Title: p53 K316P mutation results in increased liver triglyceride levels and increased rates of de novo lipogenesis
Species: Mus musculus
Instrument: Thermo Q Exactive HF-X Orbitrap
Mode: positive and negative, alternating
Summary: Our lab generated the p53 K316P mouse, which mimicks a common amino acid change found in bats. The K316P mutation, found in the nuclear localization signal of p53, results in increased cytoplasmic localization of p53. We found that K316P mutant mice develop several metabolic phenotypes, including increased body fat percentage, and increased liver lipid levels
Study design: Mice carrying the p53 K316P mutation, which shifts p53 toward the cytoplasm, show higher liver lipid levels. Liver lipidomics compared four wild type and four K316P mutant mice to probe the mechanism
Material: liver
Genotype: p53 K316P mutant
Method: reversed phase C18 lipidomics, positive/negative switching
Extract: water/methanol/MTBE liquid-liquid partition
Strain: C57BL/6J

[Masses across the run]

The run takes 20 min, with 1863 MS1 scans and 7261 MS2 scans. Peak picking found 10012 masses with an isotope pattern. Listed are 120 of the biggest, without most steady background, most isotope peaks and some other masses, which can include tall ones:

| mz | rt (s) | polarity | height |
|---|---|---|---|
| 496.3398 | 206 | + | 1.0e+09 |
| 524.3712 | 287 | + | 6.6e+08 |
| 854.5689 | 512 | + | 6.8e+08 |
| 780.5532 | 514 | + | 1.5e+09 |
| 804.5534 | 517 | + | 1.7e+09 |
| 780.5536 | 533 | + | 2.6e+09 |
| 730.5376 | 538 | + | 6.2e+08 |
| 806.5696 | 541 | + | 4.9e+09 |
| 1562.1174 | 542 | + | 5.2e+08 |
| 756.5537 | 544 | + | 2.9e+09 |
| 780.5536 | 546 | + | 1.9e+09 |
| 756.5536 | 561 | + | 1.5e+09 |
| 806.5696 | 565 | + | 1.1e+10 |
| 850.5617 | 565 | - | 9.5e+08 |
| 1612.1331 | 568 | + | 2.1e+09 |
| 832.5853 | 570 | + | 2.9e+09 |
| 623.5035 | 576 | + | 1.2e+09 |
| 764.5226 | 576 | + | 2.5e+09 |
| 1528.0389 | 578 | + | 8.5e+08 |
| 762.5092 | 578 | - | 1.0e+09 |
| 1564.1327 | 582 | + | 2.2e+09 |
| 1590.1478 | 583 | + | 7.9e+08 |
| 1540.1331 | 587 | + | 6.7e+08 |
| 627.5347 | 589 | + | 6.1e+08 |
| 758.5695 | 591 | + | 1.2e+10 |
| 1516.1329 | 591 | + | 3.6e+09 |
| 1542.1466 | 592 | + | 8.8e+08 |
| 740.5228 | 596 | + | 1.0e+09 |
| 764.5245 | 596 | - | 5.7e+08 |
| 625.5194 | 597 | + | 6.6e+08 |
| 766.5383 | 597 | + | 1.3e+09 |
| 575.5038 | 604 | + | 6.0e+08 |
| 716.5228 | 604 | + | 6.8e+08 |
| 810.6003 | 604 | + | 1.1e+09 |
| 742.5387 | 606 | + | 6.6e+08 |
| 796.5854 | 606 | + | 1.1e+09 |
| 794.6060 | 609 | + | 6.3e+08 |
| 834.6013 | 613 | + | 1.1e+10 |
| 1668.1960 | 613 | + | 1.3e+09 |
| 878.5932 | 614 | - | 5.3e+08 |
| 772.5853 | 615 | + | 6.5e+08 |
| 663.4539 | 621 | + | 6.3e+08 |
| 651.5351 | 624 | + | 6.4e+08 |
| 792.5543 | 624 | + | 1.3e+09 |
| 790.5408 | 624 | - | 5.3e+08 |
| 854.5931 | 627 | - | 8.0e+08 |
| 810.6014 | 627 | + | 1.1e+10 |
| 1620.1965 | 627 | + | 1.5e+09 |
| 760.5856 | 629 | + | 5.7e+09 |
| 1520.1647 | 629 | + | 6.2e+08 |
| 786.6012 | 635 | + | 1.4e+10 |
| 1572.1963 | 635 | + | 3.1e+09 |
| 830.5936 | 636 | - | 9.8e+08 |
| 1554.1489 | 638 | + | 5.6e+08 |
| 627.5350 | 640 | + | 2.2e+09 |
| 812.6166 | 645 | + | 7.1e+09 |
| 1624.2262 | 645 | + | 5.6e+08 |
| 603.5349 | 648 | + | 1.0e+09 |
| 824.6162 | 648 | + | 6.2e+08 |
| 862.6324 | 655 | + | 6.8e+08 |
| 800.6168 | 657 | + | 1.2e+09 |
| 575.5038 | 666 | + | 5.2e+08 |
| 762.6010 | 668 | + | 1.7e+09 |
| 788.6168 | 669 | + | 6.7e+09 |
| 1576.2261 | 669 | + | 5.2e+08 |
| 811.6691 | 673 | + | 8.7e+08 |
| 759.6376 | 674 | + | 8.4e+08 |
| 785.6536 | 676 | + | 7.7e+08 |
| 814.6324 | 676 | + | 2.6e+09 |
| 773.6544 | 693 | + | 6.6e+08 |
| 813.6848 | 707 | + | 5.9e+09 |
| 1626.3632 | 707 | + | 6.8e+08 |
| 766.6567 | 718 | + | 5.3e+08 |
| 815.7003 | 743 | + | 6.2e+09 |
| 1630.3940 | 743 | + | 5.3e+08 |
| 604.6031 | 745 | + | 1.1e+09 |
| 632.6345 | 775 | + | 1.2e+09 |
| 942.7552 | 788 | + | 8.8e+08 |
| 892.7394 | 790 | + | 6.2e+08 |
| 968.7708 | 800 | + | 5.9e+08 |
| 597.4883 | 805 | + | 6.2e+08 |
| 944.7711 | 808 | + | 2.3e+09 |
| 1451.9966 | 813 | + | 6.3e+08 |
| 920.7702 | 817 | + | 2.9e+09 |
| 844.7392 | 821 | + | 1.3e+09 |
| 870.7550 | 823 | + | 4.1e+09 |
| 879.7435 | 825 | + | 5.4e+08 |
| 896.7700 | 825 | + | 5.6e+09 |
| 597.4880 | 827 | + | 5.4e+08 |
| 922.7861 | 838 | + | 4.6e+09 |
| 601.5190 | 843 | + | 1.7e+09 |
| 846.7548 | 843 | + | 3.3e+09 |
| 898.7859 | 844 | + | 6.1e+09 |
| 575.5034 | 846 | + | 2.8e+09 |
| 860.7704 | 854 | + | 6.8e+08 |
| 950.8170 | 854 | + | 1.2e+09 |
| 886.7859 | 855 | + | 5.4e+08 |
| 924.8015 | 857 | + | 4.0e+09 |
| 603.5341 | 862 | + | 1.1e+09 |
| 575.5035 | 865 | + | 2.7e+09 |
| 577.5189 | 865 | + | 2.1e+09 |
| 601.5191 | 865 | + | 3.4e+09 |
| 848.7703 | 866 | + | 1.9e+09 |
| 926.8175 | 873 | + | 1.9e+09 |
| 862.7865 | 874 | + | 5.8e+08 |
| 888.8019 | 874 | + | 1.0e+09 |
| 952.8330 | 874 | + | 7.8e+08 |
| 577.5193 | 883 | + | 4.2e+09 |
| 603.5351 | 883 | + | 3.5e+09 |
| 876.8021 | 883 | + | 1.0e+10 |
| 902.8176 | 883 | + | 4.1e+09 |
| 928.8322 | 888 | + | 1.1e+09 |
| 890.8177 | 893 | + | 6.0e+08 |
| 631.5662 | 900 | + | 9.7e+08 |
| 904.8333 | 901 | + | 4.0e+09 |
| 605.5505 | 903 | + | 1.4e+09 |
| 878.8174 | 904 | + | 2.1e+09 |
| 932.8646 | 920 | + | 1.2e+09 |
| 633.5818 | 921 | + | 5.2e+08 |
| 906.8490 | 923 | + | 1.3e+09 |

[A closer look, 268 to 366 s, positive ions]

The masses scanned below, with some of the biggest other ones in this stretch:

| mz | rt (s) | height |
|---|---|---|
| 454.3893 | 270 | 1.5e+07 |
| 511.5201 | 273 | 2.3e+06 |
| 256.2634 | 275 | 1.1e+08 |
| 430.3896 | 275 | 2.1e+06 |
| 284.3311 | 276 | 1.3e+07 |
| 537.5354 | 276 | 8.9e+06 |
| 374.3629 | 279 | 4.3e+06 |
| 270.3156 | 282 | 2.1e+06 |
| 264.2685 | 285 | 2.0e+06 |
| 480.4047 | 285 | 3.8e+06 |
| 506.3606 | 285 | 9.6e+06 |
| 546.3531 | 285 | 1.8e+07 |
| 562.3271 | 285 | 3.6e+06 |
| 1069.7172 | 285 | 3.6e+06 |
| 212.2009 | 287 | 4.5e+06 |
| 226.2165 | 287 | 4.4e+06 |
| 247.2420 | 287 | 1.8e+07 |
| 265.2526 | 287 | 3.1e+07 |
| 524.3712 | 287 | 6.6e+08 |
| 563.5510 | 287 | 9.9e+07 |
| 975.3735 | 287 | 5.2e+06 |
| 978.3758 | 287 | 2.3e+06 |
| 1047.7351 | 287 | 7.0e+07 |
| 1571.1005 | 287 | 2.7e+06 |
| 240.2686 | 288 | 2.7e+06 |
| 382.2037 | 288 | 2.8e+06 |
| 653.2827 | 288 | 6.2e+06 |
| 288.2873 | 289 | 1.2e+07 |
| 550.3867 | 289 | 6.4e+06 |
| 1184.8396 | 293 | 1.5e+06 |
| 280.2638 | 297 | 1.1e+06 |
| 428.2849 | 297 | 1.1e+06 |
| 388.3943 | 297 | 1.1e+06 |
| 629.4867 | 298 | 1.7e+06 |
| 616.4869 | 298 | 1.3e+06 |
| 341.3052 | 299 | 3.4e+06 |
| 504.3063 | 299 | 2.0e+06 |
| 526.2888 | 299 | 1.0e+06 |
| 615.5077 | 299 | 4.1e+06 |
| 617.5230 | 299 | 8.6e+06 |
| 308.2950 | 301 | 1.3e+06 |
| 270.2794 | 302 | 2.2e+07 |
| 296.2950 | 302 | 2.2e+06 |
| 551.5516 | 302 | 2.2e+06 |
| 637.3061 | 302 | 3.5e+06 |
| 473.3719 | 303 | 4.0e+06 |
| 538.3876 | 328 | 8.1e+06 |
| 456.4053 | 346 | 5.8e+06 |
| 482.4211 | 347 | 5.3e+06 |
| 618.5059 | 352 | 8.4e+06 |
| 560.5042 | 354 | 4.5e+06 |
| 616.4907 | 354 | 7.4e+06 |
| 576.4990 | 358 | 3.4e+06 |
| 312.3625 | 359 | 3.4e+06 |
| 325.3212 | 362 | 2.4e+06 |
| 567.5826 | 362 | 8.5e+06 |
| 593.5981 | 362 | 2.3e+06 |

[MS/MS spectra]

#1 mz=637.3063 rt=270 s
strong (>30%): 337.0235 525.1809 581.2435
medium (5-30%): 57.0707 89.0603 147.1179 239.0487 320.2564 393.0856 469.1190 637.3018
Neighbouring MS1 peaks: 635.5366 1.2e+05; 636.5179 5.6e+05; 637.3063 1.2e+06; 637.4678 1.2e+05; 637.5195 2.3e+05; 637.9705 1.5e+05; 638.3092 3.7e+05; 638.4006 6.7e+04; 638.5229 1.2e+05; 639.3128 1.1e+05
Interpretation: Tentatively CC(C)(C)c1ccc(OP2(=O)OCC3(CO2)COP(=O)(Oc2ccc(C(C)(C)C)cc2C(C)(C)C)OC3)c(C(C)(C)C)c1 (C33H50O8P2, [M+H]+). (p = 0.65). Likely class: Organic phosphoric acids and derivatives.
Annotated peaks: 57.0707 C4H9+ | 147.1179 C11H15+ | 239.0487 C11H12O4P+ | 337.0235 C11H15O8P2+ | 469.1190 C21H27O8P2+ | 525.1809 C25H35O8P2+ | 581.2435 C29H43O8P2+ | 637.3018 C33H51O8P2+ (precursor)
Chance of each structure for C33H50O8P2 [M+H]+: CC(C)(C)c1ccc(OP2(=O)OCC3(CO2)COP(=O)(Oc2ccc(C(C)(C)C)cc2C(C)(C)C)OC3)c(C(C)(C)C)c1 0.65 | something else 0.35

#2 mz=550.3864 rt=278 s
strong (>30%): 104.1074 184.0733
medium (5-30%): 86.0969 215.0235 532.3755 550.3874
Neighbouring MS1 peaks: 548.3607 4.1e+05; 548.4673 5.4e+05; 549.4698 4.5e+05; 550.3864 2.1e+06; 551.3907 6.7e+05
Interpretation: Fragments are those of a lysophosphatidylcholine. Mass fits LPC 20:1, C28H56NO7P, as [M+H]+.
Annotated peaks: 86.0969 C5H12N+ | 104.1074 C5H14NO+ | 184.0733 C5H15NO4P+ | 550.3874 C28H57NO7P+ (precursor)

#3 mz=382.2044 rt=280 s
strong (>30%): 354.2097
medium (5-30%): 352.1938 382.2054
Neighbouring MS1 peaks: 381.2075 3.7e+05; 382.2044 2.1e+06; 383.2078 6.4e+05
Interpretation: Ranked ion formulas (unconfirmed): C20H32NO4S+ 0.74. If right, neutral C20H31NO4S, [M+H]+. If C20H32NO4S+: fragment formulas: 354.2097 C19H32NO3S+, 352.1938 C19H30NO3S+. Losses from the precursor: CO to 354.2097, CH2O to 352.1938.

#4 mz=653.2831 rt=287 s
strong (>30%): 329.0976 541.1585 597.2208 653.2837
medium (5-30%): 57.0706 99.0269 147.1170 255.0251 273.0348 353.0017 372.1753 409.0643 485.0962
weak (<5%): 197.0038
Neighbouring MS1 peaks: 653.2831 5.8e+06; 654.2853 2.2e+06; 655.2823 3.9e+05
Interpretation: Losses from the precursor: C4H8 to 597.2208. By mass alone: 147.1170 C11H15+, 57.0706 C4H9+.

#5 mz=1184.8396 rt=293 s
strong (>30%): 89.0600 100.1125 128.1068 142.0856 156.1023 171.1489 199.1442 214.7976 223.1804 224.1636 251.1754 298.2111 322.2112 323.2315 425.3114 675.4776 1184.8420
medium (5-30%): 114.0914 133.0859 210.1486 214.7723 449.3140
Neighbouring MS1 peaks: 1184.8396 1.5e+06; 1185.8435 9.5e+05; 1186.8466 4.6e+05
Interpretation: The ion is C62H110N11O11+. (p = 0.92).
Annotated peaks: 100.1125 C6H14N+ | 114.0914 C6H12NO+ | 128.1068 C7H14NO+ | 156.1023 C8H14NO2+ | 171.1489 C9H19N2O+ | 199.1442 C10H19N2O2+ | 210.1486 C10H18N4O+• | 223.1804 C13H23N2O+ | 251.1754 C14H23N2O2+ | 298.2111 C11H24N9O+ | 322.2112 C13H24N9O+ | 323.2315 C14H27N8O+ | 1184.8420 C62H110N11O11+ (precursor)

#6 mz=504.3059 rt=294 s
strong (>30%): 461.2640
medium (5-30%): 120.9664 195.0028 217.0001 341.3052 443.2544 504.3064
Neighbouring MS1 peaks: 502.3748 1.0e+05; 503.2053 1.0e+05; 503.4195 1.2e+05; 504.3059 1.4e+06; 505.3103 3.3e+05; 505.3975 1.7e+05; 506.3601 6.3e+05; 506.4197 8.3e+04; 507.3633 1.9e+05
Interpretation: C23H48NO7P, seen as [M+Na]+: LPE 18:0. Branching and the place of the chain on the backbone are not determined.
Annotated peaks: 195.0028 C3H9NaO6P+ | 341.3052 C21H41O3+ | 443.2544 C21H41NaO6P+ | 461.2640 C21H43NaO7P+ | 504.3064 C23H48NNaO7P+ (precursor)

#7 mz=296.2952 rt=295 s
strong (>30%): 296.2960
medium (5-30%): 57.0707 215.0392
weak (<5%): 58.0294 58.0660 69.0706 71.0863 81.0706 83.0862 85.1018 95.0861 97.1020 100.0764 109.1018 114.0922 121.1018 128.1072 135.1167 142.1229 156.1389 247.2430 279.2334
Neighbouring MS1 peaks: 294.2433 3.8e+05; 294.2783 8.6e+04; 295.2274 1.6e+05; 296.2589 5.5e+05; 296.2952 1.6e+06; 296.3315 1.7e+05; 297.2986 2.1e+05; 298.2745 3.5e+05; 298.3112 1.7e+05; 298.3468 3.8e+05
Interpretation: Tentatively the lipid FA 19:1 amide (C19H37NO, [M+H]+). (p = 0.55).
Annotated peaks: 57.0707 C4H9+ | 58.0294 C2H4NO+ | 58.0660 C3H8N+ | 69.0706 C5H9+ | 71.0863 C5H11+ | 81.0706 C6H9+ | 83.0862 C6H11+ | 85.1018 C6H13+ | 95.0861 C7H11+ | 97.1020 C7H13+ | 100.0764 C5H10NO+ | 109.1018 C8H13+ | 114.0922 C6H12NO+ | 121.1018 C9H13+ | 128.1072 C7H14NO+ | 135.1167 C10H15+ | 142.1229 C8H16NO+ | 156.1389 C9H18NO+ | 247.2430 C18H31+ | 296.2960 C19H38NO+ (precursor)

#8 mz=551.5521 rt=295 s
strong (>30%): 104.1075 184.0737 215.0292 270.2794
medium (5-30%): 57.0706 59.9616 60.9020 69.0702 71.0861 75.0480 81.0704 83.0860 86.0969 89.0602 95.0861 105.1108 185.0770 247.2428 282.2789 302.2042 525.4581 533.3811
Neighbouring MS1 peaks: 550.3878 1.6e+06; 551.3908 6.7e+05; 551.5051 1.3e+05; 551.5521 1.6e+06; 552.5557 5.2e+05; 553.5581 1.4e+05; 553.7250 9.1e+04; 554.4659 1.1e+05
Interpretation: By mass alone: 104.1075 C5H14NO+, 95.0861 C7H11+, 89.0602 C4H9O2+, 86.0969 C5H12N+, 83.0860 C6H11+, 81.0704 C6H9+, 71.0861 C5H11+, 69.0702 C5H9+, 57.0706 C4H9+.

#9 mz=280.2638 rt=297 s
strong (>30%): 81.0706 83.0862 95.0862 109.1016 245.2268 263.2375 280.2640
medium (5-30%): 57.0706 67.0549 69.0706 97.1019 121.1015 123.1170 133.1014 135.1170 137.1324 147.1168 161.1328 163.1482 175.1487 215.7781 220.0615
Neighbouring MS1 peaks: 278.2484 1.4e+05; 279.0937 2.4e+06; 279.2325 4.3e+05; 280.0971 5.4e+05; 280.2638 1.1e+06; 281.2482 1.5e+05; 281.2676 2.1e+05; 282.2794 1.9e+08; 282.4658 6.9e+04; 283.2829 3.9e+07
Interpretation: Tentatively the lipid FA 18:2 amide (C18H33NO, [M+H]+). (p = 0.56).
Annotated peaks: 57.0706 C4H9+ | 67.0549 C5H7+ | 69.0706 C5H9+ | 81.0706 C6H9+ | 83.0862 C6H11+ | 95.0862 C7H11+ | 97.1019 C7H13+ | 109.1016 C8H13+ | 121.1015 C9H13+ | 123.1170 C9H15+ | 133.1014 C10H13+ | 135.1170 C10H15+ | 137.1324 C10H17+ | 147.1168 C11H15+ | 163.1482 C12H19+ | 245.2268 C18H29+ | 263.2375 C18H31O+ | 280.2640 C18H34NO+ (precursor)

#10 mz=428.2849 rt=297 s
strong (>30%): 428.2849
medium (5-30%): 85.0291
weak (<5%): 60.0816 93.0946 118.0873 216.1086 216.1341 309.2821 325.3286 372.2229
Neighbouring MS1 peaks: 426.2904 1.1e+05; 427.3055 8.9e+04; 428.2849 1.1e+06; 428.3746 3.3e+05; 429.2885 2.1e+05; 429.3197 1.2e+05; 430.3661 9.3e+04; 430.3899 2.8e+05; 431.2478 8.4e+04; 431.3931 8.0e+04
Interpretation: Losses from the precursor: C4H8 to 372.2229. By mass alone: 118.0873 C5H12NO2+, 85.0291 C4H5O2+, 60.0816 C3H10N+.

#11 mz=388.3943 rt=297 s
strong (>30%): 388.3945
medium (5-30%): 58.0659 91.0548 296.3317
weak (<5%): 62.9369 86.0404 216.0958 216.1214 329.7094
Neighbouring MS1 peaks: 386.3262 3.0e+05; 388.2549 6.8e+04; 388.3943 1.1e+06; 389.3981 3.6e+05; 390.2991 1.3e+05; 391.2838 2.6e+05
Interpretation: [M]+ of C27H50N: N-Benzyldimethylstearyl ammonium, CCCCCCCCCCCCCCCCCC[N+](C)(C)Cc1ccccc1, or an isomer much like it. (p = 0.96).
Annotated peaks: 58.0659 C3H8N+ | 91.0548 C7H7+ | 296.3317 C20H42N+ | 388.3945 C27H50N+ (precursor)

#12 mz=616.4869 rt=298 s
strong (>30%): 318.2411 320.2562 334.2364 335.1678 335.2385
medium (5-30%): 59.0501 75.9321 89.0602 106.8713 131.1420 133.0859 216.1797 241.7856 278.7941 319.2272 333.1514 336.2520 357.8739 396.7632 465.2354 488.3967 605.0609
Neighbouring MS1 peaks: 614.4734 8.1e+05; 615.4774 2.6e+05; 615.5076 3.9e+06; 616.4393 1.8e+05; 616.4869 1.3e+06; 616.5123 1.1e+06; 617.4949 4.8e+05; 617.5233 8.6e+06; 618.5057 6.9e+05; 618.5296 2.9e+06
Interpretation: By mass alone: 89.0602 C4H9O2+, 59.0501 C3H7O+.

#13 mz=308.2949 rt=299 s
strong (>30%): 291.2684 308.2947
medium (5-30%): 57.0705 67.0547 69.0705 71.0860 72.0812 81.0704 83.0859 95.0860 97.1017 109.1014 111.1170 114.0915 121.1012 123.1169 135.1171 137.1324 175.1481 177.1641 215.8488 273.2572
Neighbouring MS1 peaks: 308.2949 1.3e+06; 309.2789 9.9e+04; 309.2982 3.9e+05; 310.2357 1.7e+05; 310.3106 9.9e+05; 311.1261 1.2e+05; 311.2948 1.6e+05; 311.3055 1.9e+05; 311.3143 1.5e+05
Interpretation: Tentatively the lipid FA 20:2 amide (C20H37NO, [M+H]+). (p = 0.58).
Annotated peaks: 57.0705 C4H9+ | 67.0547 C5H7+ | 69.0705 C5H9+ | 71.0860 C5H11+ | 72.0812 C4H10N+ | 81.0704 C6H9+ | 83.0859 C6H11+ | 95.0860 C7H11+ | 97.1017 C7H13+ | 109.1014 C8H13+ | 111.1170 C8H15+ | 114.0915 C6H12NO+ | 121.1012 C9H13+ | 123.1169 C9H15+ | 135.1171 C10H15+ | 137.1324 C10H17+ | 177.1641 C13H21+ | 291.2684 C20H35O+ | 308.2947 C20H38NO+ (precursor)

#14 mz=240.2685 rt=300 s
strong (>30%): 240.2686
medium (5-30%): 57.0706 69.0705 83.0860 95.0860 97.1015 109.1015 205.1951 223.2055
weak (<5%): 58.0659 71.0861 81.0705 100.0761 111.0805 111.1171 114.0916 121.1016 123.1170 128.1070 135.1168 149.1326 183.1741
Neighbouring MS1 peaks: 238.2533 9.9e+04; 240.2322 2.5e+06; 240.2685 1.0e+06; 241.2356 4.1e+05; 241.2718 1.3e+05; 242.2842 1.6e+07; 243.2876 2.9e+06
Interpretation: C16H34N+; most likely C16H33N as [M+H]+. No structure assigned. (p = 0.72) The spectrum may be mixed.
Annotated peaks: 57.0706 C4H9+ | 58.0659 C3H8N+ | 69.0705 C5H9+ | 71.0861 C5H11+ | 81.0705 C6H9+ | 83.0860 C6H11+ | 95.0860 C7H11+ | 97.1015 C7H13+ | 109.1015 C8H13+ | 111.1171 C8H15+ | 123.1170 C9H15+ | 240.2686 C16H34N+ (precursor)

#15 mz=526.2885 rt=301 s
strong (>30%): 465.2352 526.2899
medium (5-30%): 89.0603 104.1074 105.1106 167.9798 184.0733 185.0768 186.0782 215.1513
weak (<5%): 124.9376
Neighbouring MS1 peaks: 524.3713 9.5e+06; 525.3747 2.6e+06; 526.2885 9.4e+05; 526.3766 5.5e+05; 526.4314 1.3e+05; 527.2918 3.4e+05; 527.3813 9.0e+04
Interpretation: Appears at about the same time as scan 6, and the two masses fit one molecule, C23H48NO7P, as [M+Na]+ there and [M+2Na-H]+ here. Going by this scan only: By mass alone: 104.1074 C5H14NO+, 89.0603 C4H9O2+.

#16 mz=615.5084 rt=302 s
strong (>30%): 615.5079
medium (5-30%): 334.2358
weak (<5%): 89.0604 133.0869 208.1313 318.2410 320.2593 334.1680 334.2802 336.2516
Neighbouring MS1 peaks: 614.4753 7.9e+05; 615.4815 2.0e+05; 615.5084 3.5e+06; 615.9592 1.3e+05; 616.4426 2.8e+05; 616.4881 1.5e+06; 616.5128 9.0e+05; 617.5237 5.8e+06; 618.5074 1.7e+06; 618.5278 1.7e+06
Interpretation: Tentative composition C36H68N2NaO4+. (p = 0.65).
Annotated peaks: 208.1313 C10H19NNaO2+ | 318.2410 C18H33NNaO2+ | 320.2593 C20H34NO2+ | 334.2358 C18H33NNaO3+ | 336.2516 C18H35NNaO3+ | 615.5079 C36H68N2NaO4+ (precursor)
Chance of each structure for C36H68N2O4 [M+Na]+: CCCCCCCCC=CCCCCCCCC(=O)NOONC(=O)CCCCCCCC=CCCCCCCCC (in silico) 0.16 | something else 0.84

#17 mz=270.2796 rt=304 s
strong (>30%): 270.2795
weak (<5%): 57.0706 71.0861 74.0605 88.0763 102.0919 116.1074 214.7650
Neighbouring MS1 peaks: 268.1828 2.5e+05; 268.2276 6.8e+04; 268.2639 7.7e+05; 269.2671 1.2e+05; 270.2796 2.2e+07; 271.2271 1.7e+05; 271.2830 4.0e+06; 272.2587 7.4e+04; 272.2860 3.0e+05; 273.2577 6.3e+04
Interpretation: [M+H]+ of C17H35NO; a weak lead is Heptadecanamide, CCCCCCCCCCCCCCCCC(N)=O or something close to it. (p = 0.57).
Annotated peaks: 57.0706 C4H9+ | 71.0861 C5H11+ | 74.0605 C3H8NO+ | 88.0763 C4H10NO+ | 102.0919 C5H12NO+ | 116.1074 C6H14NO+ | 270.2795 C17H36NO+ (precursor)

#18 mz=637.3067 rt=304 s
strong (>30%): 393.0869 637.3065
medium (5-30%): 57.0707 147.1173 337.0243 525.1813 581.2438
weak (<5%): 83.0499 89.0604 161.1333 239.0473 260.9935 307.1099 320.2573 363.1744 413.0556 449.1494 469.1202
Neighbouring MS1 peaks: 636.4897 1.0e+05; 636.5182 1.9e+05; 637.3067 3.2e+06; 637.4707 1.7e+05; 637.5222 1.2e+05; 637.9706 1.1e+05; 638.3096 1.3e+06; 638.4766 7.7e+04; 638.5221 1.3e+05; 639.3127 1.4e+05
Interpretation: Tentatively CC(C)(C)c1ccc(OP2(=O)OCC3(CO2)COP(=O)(Oc2ccc(C(C)(C)C)cc2C(C)(C)C)OC3)c(C(C)(C)C)c1 (C33H50O8P2, [M+H]+). (p = 0.63).
Annotated peaks: 57.0707 C4H9+ | 83.0499 C5H7O+ | 147.1173 C11H15+ | 161.1333 C12H17+ | 239.0473 C11H12O4P+ | 260.9935 C5H11O8P2+ | 307.1099 C16H20O4P+ | 337.0243 C11H15O8P2+ | 363.1744 C20H28O4P+ | 393.0869 C15H23O8P2+ | 413.0556 C17H19O8P2+ | 449.1494 C19H31O8P2+ | 469.1202 C21H27O8P2+ | 525.1813 C25H35O8P2+ | 581.2438 C29H43O8P2+ | 637.3065 C33H51O8P2+ (precursor)
Chance of each structure for C33H50O8P2 [M+H]+: CC(C)(C)c1ccc(OP2(=O)OCC3(CO2)COP(=O)(Oc2ccc(C(C)(C)C)cc2C(C)(C)C)OC3)c(C(C)(C)C)c1 0.63 | something else 0.37

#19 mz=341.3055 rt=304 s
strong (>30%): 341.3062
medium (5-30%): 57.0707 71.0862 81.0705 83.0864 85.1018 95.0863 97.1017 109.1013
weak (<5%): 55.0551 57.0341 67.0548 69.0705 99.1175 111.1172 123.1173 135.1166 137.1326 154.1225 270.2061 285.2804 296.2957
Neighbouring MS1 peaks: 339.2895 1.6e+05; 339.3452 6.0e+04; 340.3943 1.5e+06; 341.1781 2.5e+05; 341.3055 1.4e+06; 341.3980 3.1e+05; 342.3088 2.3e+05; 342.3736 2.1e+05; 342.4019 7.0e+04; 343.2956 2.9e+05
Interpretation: [M+H-H2O]+ of MG 18:0, C21H42O4. (p = 0.92).
Annotated peaks: 55.0551 C4H7+ | 57.0341 C3H5O+ | 57.0707 C4H9+ | 67.0548 C5H7+ | 69.0705 C5H9+ | 71.0862 C5H11+ | 81.0705 C6H9+ | 83.0864 C6H11+ | 85.1018 C6H13+ | 95.0863 C7H11+ | 97.1017 C7H13+ | 99.1175 C7H15+ | 109.1013 C8H13+ | 111.1172 C8H15+ | 123.1173 C9H15+ | 135.1166 C10H15+ | 137.1326 C10H17+ | 285.2804 C18H37O2+ | 341.3062 C21H41O3+ (precursor)

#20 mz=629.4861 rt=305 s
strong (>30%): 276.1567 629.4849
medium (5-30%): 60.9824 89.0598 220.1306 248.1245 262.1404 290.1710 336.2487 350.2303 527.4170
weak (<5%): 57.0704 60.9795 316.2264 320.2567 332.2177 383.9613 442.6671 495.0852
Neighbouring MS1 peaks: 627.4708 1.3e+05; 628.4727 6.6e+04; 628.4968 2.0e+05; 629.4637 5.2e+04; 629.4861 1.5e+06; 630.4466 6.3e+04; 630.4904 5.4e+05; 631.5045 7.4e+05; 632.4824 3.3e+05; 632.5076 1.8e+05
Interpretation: By mass alone: 89.0598 C4H9O2+, 57.0704 C4H9+.

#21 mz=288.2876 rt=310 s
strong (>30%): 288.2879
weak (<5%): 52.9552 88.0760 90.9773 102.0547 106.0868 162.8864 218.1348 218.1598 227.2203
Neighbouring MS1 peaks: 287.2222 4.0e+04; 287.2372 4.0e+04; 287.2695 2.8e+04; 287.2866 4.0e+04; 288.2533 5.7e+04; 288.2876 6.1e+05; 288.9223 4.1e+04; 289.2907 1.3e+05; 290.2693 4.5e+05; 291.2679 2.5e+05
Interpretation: By mass alone: 88.0760 C4H10NO+.

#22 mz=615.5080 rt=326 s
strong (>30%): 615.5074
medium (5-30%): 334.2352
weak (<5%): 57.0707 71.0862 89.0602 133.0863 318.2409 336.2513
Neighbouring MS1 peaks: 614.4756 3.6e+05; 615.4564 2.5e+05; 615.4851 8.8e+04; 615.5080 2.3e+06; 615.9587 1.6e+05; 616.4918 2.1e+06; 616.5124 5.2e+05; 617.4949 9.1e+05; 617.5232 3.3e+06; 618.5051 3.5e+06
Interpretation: Tentative composition C36H68N2NaO4+. (p = 0.65).
Annotated peaks: 57.0707 C4H9+ | 71.0862 C5H11+ | 318.2409 C18H33NNaO2+ | 334.2352 C18H33NNaO3+ | 336.2513 C18H35NNaO3+ | 615.5074 C36H68N2NaO4+ (precursor)
Chance of each structure for C36H68N2O4 [M+Na]+: CCCCCCCCC=CCCCCCCCC(=O)NOONC(=O)CCCCCCCC=CCCCCCCCC (in silico) 0.16 | something else 0.84

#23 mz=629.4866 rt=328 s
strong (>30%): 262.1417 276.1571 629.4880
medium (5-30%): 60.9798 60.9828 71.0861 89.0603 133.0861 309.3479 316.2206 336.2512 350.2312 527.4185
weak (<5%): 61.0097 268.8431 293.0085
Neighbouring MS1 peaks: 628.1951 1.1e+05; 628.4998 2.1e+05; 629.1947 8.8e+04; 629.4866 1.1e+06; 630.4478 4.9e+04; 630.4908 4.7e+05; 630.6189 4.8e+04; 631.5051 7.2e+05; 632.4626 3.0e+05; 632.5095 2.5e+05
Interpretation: By mass alone: 89.0603 C4H9O2+, 71.0861 C5H11+.

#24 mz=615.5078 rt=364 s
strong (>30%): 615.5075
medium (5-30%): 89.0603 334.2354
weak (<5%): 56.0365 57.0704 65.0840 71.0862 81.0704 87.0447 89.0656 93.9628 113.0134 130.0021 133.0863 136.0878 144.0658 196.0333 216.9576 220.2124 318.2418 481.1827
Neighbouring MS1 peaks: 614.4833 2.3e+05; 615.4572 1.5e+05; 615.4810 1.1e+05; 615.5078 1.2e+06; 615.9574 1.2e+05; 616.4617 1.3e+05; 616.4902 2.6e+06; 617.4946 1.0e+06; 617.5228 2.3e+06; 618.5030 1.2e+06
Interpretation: Tentative composition C36H68N2NaO4+. (p = 0.65).
Annotated peaks: 57.0704 C4H9+ | 71.0862 C5H11+ | 81.0704 C6H9+ | 87.0447 C4H7O2+ | 144.0658 C6H10NO3+ | 318.2418 C18H33NNaO2+ | 334.2354 C18H33NNaO3+ | 615.5075 C36H68N2NaO4+ (precursor)
Chance of each structure for C36H68N2O4 [M+Na]+: CCCCCCCCC=CCCCCCCCC(=O)NOONC(=O)CCCCCCCC=CCCCCCCCC (in silico) 0.16 | something else 0.84

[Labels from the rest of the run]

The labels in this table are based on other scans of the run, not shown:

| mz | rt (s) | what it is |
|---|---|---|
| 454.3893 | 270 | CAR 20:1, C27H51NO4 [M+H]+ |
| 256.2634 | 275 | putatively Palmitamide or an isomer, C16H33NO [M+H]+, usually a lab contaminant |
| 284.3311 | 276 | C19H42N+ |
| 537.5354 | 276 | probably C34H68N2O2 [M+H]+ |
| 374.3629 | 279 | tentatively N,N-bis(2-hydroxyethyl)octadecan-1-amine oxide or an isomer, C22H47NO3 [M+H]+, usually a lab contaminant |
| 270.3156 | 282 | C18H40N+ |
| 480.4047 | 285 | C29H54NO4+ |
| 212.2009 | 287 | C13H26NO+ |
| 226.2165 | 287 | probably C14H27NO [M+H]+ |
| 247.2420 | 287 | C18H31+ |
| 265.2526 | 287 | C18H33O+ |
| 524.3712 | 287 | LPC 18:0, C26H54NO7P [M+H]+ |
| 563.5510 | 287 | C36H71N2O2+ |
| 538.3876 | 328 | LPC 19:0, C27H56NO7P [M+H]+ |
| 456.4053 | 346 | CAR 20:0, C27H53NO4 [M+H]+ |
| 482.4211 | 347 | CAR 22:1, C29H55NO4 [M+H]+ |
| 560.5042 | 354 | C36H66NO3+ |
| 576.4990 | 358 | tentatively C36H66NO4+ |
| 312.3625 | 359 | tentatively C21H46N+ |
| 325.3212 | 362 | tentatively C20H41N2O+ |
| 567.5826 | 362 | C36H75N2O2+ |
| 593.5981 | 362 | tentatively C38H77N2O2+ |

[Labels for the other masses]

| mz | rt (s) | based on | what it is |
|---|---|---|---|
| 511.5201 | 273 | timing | probably [2M+H]+ of the molecule that gives 256.2634 (putatively Palmitamide or an isomer), usually a lab contaminant |
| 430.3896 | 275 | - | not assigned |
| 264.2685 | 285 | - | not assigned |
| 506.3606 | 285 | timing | probably [M+H-H2O]+ of the molecule that gives 524.3712 (LPC 18:0) |
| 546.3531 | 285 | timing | probably [M+Na]+ of the molecule that gives 524.3712 (LPC 18:0) |
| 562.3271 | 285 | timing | probably [M+K]+ of the molecule that gives 524.3712 (LPC 18:0) |
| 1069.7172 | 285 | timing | probably [2M+Na]+ of the molecule that gives 524.3712 (LPC 18:0) |
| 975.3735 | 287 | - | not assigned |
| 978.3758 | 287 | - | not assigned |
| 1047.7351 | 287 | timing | probably [2M+H]+ of the molecule that gives 524.3712 (LPC 18:0) |
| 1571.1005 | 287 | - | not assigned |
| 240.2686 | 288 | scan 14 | probably C16H33N [M+H]+ (the spectrum may be mixed) |
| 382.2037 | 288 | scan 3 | not assigned |
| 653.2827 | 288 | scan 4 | not assigned |
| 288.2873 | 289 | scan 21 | not assigned |
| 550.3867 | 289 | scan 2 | LPC 20:1, C28H56NO7P [M+H]+ |
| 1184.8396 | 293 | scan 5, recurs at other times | C62H110N11O11+ (perhaps background, or a peak's tail) |
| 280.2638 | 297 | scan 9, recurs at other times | tentatively FA 18:2 amide, C18H33NO [M+H]+ (perhaps background, or a peak's tail) |
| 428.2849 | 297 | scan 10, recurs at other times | not assigned (perhaps background, or a peak's tail) |
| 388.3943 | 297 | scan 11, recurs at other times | N-Benzyldimethylstearyl ammonium or an isomer, C27H50N [M]+, usually a lab contaminant (perhaps background, or a peak's tail) |
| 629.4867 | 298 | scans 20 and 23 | not assigned |
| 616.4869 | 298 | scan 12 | not assigned |
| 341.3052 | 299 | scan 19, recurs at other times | MG 18:0, C21H42O4 [M+H-H2O]+ (perhaps background, or a peak's tail) |
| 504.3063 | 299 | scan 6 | putatively LPE 18:0, C23H48NO7P [M+Na]+ |
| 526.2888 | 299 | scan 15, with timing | probably [M+2Na-H]+ of the molecule that gives 504.3063 (putatively LPE 18:0) |
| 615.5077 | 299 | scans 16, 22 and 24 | tentatively C36H68N2NaO4+ |
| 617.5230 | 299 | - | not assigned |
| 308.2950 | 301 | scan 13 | tentatively FA 20:2 amide, C20H37NO [M+H]+ |
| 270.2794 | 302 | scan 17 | tentatively Heptadecanamide or an isomer, C17H35NO [M+H]+, usually a lab contaminant |
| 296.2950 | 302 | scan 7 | tentatively FA 19:1 amide, C19H37NO [M+H]+, usually a lab contaminant |
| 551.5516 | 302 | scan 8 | not assigned |
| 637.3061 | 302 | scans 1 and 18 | tentatively CC(C)(C)c1ccc(OP2(=O)OCC3(CO2)COP(=O)(Oc2ccc(C(C)(C)C)cc2C(C)(C)C)OC3)c(C(C)(C)C)c1, C33H50O8P2 [M+H]+, usually a lab contaminant |
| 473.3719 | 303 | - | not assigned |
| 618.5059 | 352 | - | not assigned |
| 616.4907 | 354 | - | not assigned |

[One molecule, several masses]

- At 275 s, 2 masses probably come from one molecule, putatively Palmitamide or an isomer (C16H33NO), usually a lab contaminant: 256.2634 [M+H]+ and 511.5201 [2M+H]+.
- At 287 s, 6 masses probably come from one molecule, LPC 18:0 (C26H54NO7P): 524.3712 [M+H]+, 546.3531 [M+Na]+, 562.3271 [M+K]+, 506.3606 [M+H-H2O]+, 1047.7351 [2M+H]+ and 1069.7172 [2M+Na]+.
- At 299 s, 2 masses probably come from one molecule, putatively LPE 18:0 (C23H48NO7P): 504.3063 [M+Na]+ and 526.2888 [M+2Na-H]+.